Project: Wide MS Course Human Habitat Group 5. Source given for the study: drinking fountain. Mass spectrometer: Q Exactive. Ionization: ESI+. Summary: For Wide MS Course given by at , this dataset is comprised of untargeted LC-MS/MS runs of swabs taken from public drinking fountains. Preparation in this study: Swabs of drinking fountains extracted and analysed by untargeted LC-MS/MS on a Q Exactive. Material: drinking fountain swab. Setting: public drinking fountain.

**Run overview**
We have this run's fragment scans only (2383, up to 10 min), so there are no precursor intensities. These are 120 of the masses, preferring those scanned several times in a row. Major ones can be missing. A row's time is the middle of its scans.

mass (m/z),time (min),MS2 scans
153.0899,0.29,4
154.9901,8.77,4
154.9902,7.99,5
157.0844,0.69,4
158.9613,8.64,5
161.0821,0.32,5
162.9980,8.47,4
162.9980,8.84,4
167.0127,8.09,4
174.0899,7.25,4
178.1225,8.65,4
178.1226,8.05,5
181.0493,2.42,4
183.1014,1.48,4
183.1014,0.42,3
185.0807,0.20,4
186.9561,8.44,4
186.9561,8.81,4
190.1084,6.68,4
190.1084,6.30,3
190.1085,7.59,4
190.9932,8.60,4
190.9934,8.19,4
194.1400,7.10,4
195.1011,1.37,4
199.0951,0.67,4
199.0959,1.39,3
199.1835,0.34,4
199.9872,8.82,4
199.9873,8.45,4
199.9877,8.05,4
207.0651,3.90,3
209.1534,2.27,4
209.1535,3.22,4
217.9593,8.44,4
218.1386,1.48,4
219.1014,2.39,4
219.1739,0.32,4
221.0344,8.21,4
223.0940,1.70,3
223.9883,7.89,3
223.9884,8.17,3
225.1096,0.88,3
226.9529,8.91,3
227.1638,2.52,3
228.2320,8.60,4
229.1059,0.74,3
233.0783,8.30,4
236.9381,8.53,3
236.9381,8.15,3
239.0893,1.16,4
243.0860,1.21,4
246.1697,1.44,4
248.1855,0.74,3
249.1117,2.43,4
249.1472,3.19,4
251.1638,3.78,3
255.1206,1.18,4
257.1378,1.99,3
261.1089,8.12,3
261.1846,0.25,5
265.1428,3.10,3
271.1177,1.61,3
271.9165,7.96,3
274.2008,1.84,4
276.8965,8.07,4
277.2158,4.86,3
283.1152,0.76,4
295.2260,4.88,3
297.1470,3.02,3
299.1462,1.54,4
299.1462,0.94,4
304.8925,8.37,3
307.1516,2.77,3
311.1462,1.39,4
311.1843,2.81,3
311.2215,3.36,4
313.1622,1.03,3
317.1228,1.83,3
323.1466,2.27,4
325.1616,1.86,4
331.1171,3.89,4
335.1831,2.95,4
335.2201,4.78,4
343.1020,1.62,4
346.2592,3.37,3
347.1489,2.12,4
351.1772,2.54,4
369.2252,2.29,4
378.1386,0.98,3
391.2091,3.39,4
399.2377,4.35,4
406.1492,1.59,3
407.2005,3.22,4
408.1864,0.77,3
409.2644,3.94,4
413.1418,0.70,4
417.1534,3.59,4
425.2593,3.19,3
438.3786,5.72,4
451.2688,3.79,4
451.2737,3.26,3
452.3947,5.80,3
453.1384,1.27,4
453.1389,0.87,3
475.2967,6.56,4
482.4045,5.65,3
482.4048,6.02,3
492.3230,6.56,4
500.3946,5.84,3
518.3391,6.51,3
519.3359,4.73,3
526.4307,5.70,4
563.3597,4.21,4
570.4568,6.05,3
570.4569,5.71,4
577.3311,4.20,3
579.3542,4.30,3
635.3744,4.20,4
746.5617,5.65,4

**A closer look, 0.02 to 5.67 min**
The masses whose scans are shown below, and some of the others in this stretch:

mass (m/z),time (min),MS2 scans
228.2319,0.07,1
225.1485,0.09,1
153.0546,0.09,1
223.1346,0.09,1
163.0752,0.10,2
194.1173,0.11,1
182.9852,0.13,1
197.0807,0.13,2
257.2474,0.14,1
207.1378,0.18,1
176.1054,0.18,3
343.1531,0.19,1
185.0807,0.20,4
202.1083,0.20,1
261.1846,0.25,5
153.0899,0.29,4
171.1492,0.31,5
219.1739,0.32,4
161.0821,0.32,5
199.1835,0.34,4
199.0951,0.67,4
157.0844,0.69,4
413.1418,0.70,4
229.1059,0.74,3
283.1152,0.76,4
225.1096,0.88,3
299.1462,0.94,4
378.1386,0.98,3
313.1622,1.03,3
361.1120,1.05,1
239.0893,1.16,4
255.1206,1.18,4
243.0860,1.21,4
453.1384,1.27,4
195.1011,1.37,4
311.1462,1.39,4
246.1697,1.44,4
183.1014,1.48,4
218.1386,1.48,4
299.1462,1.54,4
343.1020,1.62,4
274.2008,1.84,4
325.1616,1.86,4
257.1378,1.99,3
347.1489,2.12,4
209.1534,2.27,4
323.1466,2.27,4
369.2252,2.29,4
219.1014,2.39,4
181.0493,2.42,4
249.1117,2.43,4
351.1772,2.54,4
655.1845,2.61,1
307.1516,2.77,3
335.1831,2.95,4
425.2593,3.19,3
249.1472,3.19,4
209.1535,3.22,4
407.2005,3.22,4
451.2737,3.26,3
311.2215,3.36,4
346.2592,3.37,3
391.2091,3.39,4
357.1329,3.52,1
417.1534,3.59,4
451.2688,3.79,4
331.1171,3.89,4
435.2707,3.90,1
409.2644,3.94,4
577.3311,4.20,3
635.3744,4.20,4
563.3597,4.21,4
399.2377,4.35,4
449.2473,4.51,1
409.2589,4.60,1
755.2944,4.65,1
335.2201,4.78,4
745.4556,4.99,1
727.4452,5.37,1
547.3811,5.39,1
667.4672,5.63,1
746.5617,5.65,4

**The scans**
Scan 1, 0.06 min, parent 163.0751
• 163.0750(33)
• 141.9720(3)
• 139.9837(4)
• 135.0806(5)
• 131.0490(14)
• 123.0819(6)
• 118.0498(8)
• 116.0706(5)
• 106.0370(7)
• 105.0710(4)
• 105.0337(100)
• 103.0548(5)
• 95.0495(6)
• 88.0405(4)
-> C10H11O2+; most likely C10H10O2 as [M+H]+. No structure assigned. A better scan would help confirm this.
Structure candidates for C10H10O2 [M+H]+, most likely first: Allyl benzoate, C=CCOC(=O)c1ccccc1, p=22%; Benzoylacetone, CC(=O)CC(=O)c1ccccc1, p=14%; Methylcinnamate, COC(=O)C=Cc1ccccc1, p=5%; other, p=59%
Peaks: m/z 163.0750 precursor; m/z 131.0490 C9H7O+; m/z 105.0337 C7H5O+; m/z 103.0548 C8H7+; m/z 95.0495 C6H7O+

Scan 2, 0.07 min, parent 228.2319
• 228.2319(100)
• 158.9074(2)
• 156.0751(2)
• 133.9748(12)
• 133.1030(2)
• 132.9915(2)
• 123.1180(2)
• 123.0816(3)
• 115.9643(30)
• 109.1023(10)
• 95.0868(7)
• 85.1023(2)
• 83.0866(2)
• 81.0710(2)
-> Composition C14H30NO+; not identified further. A better scan would help confirm this.

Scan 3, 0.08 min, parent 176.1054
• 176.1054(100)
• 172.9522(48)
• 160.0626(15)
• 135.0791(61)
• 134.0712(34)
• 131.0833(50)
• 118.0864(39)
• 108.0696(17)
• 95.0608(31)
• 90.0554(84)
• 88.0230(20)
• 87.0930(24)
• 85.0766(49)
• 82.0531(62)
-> Mass differences fit CH3NO to 131.0833. Fragments with one fitting formula: 134.0712 C7H8N3+, 85.0766 C4H9N2+.

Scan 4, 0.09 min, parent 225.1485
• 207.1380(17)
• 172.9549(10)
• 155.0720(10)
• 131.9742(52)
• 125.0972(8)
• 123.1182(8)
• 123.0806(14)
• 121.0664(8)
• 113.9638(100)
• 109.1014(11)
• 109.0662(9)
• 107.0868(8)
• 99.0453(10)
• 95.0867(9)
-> Composition C13H21O3+; not identified further. A better scan would help confirm this. Some main peaks are unassigned, so the spectrum may be mixed.

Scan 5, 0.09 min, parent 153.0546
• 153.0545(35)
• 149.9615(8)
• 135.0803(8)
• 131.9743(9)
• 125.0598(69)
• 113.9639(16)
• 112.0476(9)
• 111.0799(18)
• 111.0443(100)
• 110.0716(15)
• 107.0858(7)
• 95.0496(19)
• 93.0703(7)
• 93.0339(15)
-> C8H9O3+; most likely C8H8O3 as [M+H]+. No structure assigned.
Peaks: m/z 153.0545 precursor; m/z 125.0598 C7H9O2+; m/z 111.0443 C6H7O2+; m/z 95.0496 C6H7O+; m/z 93.0339 C6H5O+

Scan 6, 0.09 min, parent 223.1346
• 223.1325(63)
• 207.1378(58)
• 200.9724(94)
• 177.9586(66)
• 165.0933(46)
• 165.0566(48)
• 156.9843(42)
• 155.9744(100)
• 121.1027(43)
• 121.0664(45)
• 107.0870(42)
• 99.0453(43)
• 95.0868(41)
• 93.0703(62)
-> Fragments with one fitting formula: 93.0703 C7H9+.

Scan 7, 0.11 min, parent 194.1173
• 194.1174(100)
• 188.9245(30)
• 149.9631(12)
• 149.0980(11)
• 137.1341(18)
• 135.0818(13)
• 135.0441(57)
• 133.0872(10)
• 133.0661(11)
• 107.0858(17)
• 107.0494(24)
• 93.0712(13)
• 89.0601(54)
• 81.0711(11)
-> Composition C11H16NO2+; not identified further.

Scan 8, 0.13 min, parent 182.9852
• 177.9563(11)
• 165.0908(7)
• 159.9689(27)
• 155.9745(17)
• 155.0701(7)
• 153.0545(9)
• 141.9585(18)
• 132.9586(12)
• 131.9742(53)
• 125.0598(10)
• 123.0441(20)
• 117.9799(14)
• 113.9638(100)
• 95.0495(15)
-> Reads as iron adduct ion (FeC5H7N2O2+).

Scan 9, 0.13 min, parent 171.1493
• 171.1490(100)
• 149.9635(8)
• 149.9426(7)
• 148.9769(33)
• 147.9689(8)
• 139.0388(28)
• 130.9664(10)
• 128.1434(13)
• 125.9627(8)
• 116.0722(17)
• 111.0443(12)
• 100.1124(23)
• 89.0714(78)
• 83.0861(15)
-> Best ion formula, uncertain: C9H19N2O+.
Peaks: m/z 171.1490 precursor; m/z 128.1434 C8H18N+; m/z 100.1124 C6H14N+; m/z 89.0714 C3H9N2O+; m/z 83.0861 C6H11+

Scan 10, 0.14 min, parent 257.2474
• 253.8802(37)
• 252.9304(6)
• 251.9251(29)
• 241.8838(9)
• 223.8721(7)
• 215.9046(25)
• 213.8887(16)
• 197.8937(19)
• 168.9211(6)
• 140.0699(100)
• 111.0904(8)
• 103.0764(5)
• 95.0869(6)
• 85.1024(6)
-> Best ion formula, uncertain: C16H33O2+. The call may need more than this one scan. Some main peaks are unassigned, so the spectrum may be mixed.

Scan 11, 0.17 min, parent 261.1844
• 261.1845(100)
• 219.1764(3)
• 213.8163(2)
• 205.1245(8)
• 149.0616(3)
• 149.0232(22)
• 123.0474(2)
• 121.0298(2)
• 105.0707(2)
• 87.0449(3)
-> Best ion formula, uncertain: C17H25O2+. A better scan would help confirm this.

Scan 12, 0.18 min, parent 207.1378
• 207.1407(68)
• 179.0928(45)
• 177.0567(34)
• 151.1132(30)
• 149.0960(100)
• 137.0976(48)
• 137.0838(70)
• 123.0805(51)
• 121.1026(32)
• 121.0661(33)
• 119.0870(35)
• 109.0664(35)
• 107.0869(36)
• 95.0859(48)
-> Fragments with one fitting formula: 95.0859 C7H11+.

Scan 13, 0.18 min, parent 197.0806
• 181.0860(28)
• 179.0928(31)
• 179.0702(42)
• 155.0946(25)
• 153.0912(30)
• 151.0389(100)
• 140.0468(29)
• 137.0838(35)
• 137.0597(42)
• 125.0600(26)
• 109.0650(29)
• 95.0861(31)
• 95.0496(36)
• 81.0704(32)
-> [M+H]+ of C10H12O4; best candidate, uncertain: Cantharidin, CC12C(=O)OC(=O)C1(C)C1CCC2O1.
Structure candidates for C10H12O4 [M+H]+, most likely first: Cantharidin, CC12C(=O)OC(=O)C1(C)C1CCC2O1, p=57%; Simple Pyrone 3, COc1cc(=O)oc(C2(C)CO2)c1C, p=6%; other, p=37%
Peaks: m/z 179.0702 C10H11O3+; m/z 151.0389 C8H7O3+; m/z 140.0468 C7H8O3+•; m/z 137.0597 C8H9O2+; m/z 125.0600 C7H9O2+; m/z 109.0650 C7H9O+; m/z 95.0861 C7H11+; m/z 95.0496 C6H7O+; m/z 81.0704 C6H9+

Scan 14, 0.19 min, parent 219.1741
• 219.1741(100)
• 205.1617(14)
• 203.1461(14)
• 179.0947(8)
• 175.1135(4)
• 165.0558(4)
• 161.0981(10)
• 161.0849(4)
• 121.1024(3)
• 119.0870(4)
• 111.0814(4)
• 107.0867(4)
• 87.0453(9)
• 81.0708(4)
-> Best ion formula, uncertain: C15H23O+.

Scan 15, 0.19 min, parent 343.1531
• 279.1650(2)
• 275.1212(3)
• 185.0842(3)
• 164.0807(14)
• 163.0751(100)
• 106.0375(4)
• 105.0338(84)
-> Likely Di(propylene glycol) dibenzoate, CC(COCC(C)OC(=O)c1ccccc1)OC(=O)c1ccccc1 or a close isomer (C20H22O5, [M+H]+). Class: Benzene and substituted derivatives.
Structure candidates for C20H22O5 [M+H]+, most likely first: Di(propylene glycol) dibenzoate, CC(COCC(C)OC(=O)c1ccccc1)OC(=O)c1ccccc1, p=31%; 2-(2-benzoyloxypropoxy)propyl benzoate, CC(COC(=O)c1ccccc1)OCC(C)OC(=O)c1ccccc1, p=11%; 3-(3-benzoyloxypropoxy)propyl benzoate, O=C(OCCCOCCCOC(=O)c1ccccc1)c1ccccc1, p=10%; 2-(1-benzoyloxypropan-2-yloxy)propyl benzoate, CC(COC(=O)c1ccccc1)OC(C)COC(=O)c1ccccc1, p=9%; other, p=39%
Peaks: m/z 163.0751 C10H11O2+; m/z 105.0338 C7H5O+

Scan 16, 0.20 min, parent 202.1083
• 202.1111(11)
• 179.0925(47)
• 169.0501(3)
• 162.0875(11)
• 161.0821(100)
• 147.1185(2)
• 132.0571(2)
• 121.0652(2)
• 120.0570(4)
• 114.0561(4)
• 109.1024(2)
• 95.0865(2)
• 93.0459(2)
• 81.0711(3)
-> Composition C10H12N5+; not identified further. A better scan would help confirm this.
Peaks: m/z 202.1111 precursor; m/z 161.0821 C8H9N4+

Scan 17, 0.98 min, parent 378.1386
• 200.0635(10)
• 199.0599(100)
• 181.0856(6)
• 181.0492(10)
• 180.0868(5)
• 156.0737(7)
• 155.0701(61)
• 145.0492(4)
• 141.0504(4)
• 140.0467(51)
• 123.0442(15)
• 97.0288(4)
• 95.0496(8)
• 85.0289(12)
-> Glucosyringic acid, COc1cc(C(=O)O)cc(OC)c1OC1OC(CO)C(O)C(O)C1O or a close isomer (C15H20O10, [M+NH4]+). Class: Tannins.
Structure candidates for C15H20O10 [M+NH4]+, most likely first: Glucosyringic acid, COc1cc(C(=O)O)cc(OC)c1OC1OC(CO)C(O)C(O)C1O, p=40%; Benzoic acid + 1O, 2MeO, O-Hex, COc1cc(C(=O)OC2OC(CO)C(O)C(O)C2O)cc(OC)c1O, p=12%; other, p=48%
Peaks: m/z 199.0599 C9H11O5+; m/z 181.0856 C10H13O3+; m/z 181.0492 C9H9O4+; m/z 180.0868 C6H14NO5+; m/z 155.0701 C8H11O3+; m/z 140.0467 C7H8O3+•; m/z 123.0442 C7H7O2+; m/z 97.0288 C5H5O2+; m/z 95.0496 C6H7O+; m/z 85.0289 C4H5O2+

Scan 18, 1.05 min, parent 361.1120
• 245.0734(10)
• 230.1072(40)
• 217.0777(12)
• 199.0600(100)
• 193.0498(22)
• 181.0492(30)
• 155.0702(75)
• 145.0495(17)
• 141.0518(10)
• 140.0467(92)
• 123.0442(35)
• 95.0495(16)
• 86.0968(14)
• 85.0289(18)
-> Appears at about the same time as scan 17, and the two masses fit one molecule, C15H20O10, as [M+NH4]+ there and [M+H]+ here. Without that clue: Mass differences fit C6H10O5 to 199.0600, C6H12O6 to 181.0492. Fragments with one fitting formula: 155.0702 C8H11O3+, 123.0442 C7H7O2+, 95.0495 C6H7O+, 86.0968 C5H12N+, 85.0289 C4H5O2+.

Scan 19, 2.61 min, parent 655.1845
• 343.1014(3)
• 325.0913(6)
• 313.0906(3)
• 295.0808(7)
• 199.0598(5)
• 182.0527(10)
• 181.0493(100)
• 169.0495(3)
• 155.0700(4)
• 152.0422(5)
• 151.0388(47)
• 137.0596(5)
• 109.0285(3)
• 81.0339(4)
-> Best ion formula, uncertain: C29H35O17+.
Peaks: m/z 325.0913 C15H17O8+; m/z 295.0808 C14H15O7+; m/z 199.0598 C9H11O5+; m/z 181.0493 C9H9O4+; m/z 151.0388 C8H7O3+; m/z 137.0596 C8H9O2+; m/z 81.0339 C5H5O+

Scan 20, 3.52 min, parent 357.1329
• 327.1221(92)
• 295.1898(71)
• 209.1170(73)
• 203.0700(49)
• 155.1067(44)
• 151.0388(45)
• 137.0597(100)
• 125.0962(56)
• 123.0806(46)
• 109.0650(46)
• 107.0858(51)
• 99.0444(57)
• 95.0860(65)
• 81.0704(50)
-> Tentative formulas, best first: C20H21O6+ 0.87. If C20H21O6+: assigned ions: 327.1221 C19H19O5+, 209.1170 C12H17O3+, 203.0700 C12H11O3+, 155.1067 C9H15O2+, 151.0388 C8H7O3+, 137.0597 C8H9O2+, 109.0650 C7H9O+, 107.0858 C8H11+, 99.0444 C5H7O2+, 95.0860 C7H11+, 81.0704 C6H9+. Mass differences fit CH2O to 327.1221.

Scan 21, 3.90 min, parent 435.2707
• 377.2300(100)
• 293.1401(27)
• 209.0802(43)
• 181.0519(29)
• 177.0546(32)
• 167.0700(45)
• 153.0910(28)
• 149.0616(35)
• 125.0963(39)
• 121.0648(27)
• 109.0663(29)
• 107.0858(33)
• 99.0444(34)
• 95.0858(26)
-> Fragments with one fitting formula: 121.0648 C8H9O+, 107.0858 C8H11+, 99.0444 C5H7O2+, 95.0858 C7H11+.

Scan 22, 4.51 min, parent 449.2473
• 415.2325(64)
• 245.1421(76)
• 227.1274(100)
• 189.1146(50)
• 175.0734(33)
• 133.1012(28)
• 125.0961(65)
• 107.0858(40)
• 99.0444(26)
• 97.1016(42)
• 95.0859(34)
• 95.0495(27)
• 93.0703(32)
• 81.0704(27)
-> Fragments with one fitting formula: 107.0858 C8H11+, 99.0444 C5H7O2+, 97.1016 C7H13+, 95.0859 C7H11+, 95.0495 C6H7O+, 93.0703 C7H9+, 81.0704 C6H9+.

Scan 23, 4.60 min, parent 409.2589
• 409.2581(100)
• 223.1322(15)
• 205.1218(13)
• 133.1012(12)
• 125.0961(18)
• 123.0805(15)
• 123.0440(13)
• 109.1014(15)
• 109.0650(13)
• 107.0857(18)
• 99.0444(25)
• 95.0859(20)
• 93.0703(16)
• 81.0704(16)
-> Best ion formula, uncertain: C23H37O6+. The call may need more than this one scan.
Peaks: m/z 409.2581 precursor; m/z 223.1322 C13H19O3+; m/z 205.1218 C13H17O2+; m/z 123.0440 C7H7O2+; m/z 109.1014 C8H13+; m/z 109.0650 C7H9O+; m/z 107.0857 C8H11+; m/z 99.0444 C5H7O2+; m/z 95.0859 C7H11+; m/z 93.0703 C7H9+; m/z 81.0704 C6H9+

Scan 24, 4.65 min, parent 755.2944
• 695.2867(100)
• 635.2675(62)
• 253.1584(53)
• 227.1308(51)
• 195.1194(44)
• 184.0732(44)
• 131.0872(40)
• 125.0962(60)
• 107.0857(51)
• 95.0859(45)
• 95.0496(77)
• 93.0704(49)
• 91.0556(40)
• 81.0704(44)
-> Fragments with one fitting formula: 107.0857 C8H11+, 95.0859 C7H11+, 95.0496 C6H7O+, 93.0704 C7H9+, 81.0704 C6H9+.

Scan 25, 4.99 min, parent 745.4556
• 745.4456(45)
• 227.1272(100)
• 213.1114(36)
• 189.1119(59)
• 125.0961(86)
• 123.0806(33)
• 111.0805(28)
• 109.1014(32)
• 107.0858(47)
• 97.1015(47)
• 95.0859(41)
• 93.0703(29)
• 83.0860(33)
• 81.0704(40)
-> Tentative formulas, best first: C35H69O16+ 0.20. Fragments with one fitting formula: 111.0805 C7H11O+, 109.1014 C8H13+, 107.0858 C8H11+, 97.1015 C7H13+, 95.0859 C7H11+, 93.0703 C7H9+, 83.0860 C6H11+, 81.0704 C6H9+.

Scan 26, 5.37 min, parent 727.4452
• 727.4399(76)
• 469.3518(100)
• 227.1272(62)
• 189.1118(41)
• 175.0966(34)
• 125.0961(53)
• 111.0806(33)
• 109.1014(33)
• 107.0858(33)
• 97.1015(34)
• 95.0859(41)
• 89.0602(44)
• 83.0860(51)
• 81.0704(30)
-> Tentative formulas, best first: C35H67O15+ 0.60. The first would be C35H66O15 as [M+H]+. If C35H67O15+: assigned product ions: 469.3518 C27H49O6+, 227.1272 C12H19O4+, 189.1118 C9H17O4+, 175.0966 C8H15O4+, 111.0806 C7H11O+, 109.1014 C8H13+, 107.0858 C8H11+, 97.1015 C7H13+, 95.0859 C7H11+, 89.0602 C4H9O2+, 83.0860 C6H11+, 81.0704 C6H9+.

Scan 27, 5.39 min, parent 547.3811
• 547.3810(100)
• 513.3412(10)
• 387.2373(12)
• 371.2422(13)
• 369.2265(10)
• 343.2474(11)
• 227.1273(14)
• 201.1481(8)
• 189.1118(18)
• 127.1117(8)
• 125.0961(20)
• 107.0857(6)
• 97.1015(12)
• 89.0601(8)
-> C27H56NaO9+; most likely C27H56O9 as [M+Na]+. No structure assigned. Class: Organooxygen compounds. Another ion of the same compound would help confirm this.
Peaks: m/z 547.3810 precursor; m/z 227.1273 C12H19O4+; m/z 201.1481 C11H21O3+; m/z 189.1118 C9H17O4+; m/z 127.1117 C8H15O+; m/z 107.0857 C8H11+; m/z 97.1015 C7H13+; m/z 89.0601 C4H9O2+

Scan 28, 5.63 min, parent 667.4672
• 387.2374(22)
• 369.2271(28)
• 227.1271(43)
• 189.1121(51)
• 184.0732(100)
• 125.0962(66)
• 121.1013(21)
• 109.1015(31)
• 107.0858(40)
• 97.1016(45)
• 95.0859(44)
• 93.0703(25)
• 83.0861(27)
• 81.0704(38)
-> Tentative formulas, best first: C40H63N2O6+ 0.22. Fragments with one fitting formula: 109.1015 C8H13+, 107.0858 C8H11+, 97.1016 C7H13+, 95.0859 C7H11+, 93.0703 C7H9+, 83.0861 C6H11+, 81.0704 C6H9+.

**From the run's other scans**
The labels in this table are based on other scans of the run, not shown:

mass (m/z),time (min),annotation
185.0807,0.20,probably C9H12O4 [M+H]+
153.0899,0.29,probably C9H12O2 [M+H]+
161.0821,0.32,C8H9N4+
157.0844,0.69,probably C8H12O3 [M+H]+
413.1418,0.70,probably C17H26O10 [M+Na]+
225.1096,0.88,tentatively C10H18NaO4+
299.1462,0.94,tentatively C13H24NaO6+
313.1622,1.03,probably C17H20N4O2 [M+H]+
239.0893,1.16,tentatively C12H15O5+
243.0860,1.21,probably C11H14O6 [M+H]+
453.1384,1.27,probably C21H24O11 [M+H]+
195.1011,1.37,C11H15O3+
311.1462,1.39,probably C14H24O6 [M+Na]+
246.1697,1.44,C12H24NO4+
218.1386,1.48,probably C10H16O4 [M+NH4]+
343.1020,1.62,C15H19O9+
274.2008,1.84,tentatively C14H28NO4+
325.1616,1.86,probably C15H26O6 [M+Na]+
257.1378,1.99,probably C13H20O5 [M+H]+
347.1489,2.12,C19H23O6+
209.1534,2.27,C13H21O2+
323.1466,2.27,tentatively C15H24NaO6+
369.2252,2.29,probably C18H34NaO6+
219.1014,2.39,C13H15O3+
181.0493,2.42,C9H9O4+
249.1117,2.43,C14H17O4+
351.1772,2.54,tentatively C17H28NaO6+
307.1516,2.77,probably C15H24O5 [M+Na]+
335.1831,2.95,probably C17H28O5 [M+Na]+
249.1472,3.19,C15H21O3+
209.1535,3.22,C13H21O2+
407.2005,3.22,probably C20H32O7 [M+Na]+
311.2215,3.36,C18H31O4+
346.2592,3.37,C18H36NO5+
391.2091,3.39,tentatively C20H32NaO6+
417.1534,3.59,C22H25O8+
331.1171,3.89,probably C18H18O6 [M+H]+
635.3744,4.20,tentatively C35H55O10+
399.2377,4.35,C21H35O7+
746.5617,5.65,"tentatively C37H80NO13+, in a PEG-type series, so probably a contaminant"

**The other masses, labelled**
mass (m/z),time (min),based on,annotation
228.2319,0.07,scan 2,probably C14H30NO+
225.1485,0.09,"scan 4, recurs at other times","probably C13H21O3+ (the spectrum may be mixed) (perhaps background, or a peak's tail)"
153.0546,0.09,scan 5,probably C8H8O3 [M+H]+
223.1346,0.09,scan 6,unlabelled
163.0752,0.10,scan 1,probably C10H10O2 [M+H]+
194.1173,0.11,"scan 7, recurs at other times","probably C11H16NO2+ (perhaps background, or a peak's tail)"
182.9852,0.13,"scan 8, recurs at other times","probably an iron adduct ion (perhaps background, or a peak's tail)"
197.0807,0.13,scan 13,"tentatively Cantharidin, C10H12O4 [M+H]+"
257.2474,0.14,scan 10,tentatively C16H33O2+ (the spectrum may be mixed)
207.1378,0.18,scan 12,unlabelled
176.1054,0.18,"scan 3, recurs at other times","unlabelled (perhaps background, or a peak's tail)"
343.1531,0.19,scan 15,"likely Di(propylene glycol) dibenzoate or an isomer, C20H22O5 [M+H]+, usually a lab contaminant"
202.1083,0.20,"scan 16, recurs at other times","probably C10H12N5+ (perhaps background, or a peak's tail)"
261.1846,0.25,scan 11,tentatively C17H25O2+
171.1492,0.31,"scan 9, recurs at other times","tentatively C9H19N2O+ (perhaps background, or a peak's tail)"
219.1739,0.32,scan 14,tentatively C15H23O+
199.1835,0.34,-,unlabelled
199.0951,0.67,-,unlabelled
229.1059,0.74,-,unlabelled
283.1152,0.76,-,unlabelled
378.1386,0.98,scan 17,"Glucosyringic acid or an isomer, C15H20O10 [M+NH4]+"
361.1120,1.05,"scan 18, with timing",probably [M+H]+ of the molecule that gives 378.1386 (Glucosyringic acid or an isomer)
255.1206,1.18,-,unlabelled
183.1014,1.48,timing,probably [M+H-H2O]+ of the molecule that gives 218.1386 (C10H16O4)
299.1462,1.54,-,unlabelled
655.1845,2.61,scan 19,tentatively C29H35O17+
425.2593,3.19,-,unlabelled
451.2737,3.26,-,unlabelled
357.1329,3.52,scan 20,unlabelled
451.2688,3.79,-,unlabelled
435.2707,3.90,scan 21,unlabelled
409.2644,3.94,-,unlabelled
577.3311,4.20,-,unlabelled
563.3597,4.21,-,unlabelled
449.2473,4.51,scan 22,unlabelled
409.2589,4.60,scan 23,tentatively C23H37O6+
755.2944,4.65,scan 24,unlabelled
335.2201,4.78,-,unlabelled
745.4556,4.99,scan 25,unlabelled
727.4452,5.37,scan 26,unlabelled
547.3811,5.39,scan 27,probably C27H56O9 [M+Na]+
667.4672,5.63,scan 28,unlabelled

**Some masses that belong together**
- At 0.98 min, 2 masses probably come from one molecule, Glucosyringic acid or an isomer (C15H20O10): 378.1386 [M+NH4]+ and 361.1120 [M+H]+.
- At 1.48 min, 2 masses probably come from one molecule, C10H16O4: 218.1386 [M+NH4]+ and 183.1014 [M+H-H2O]+.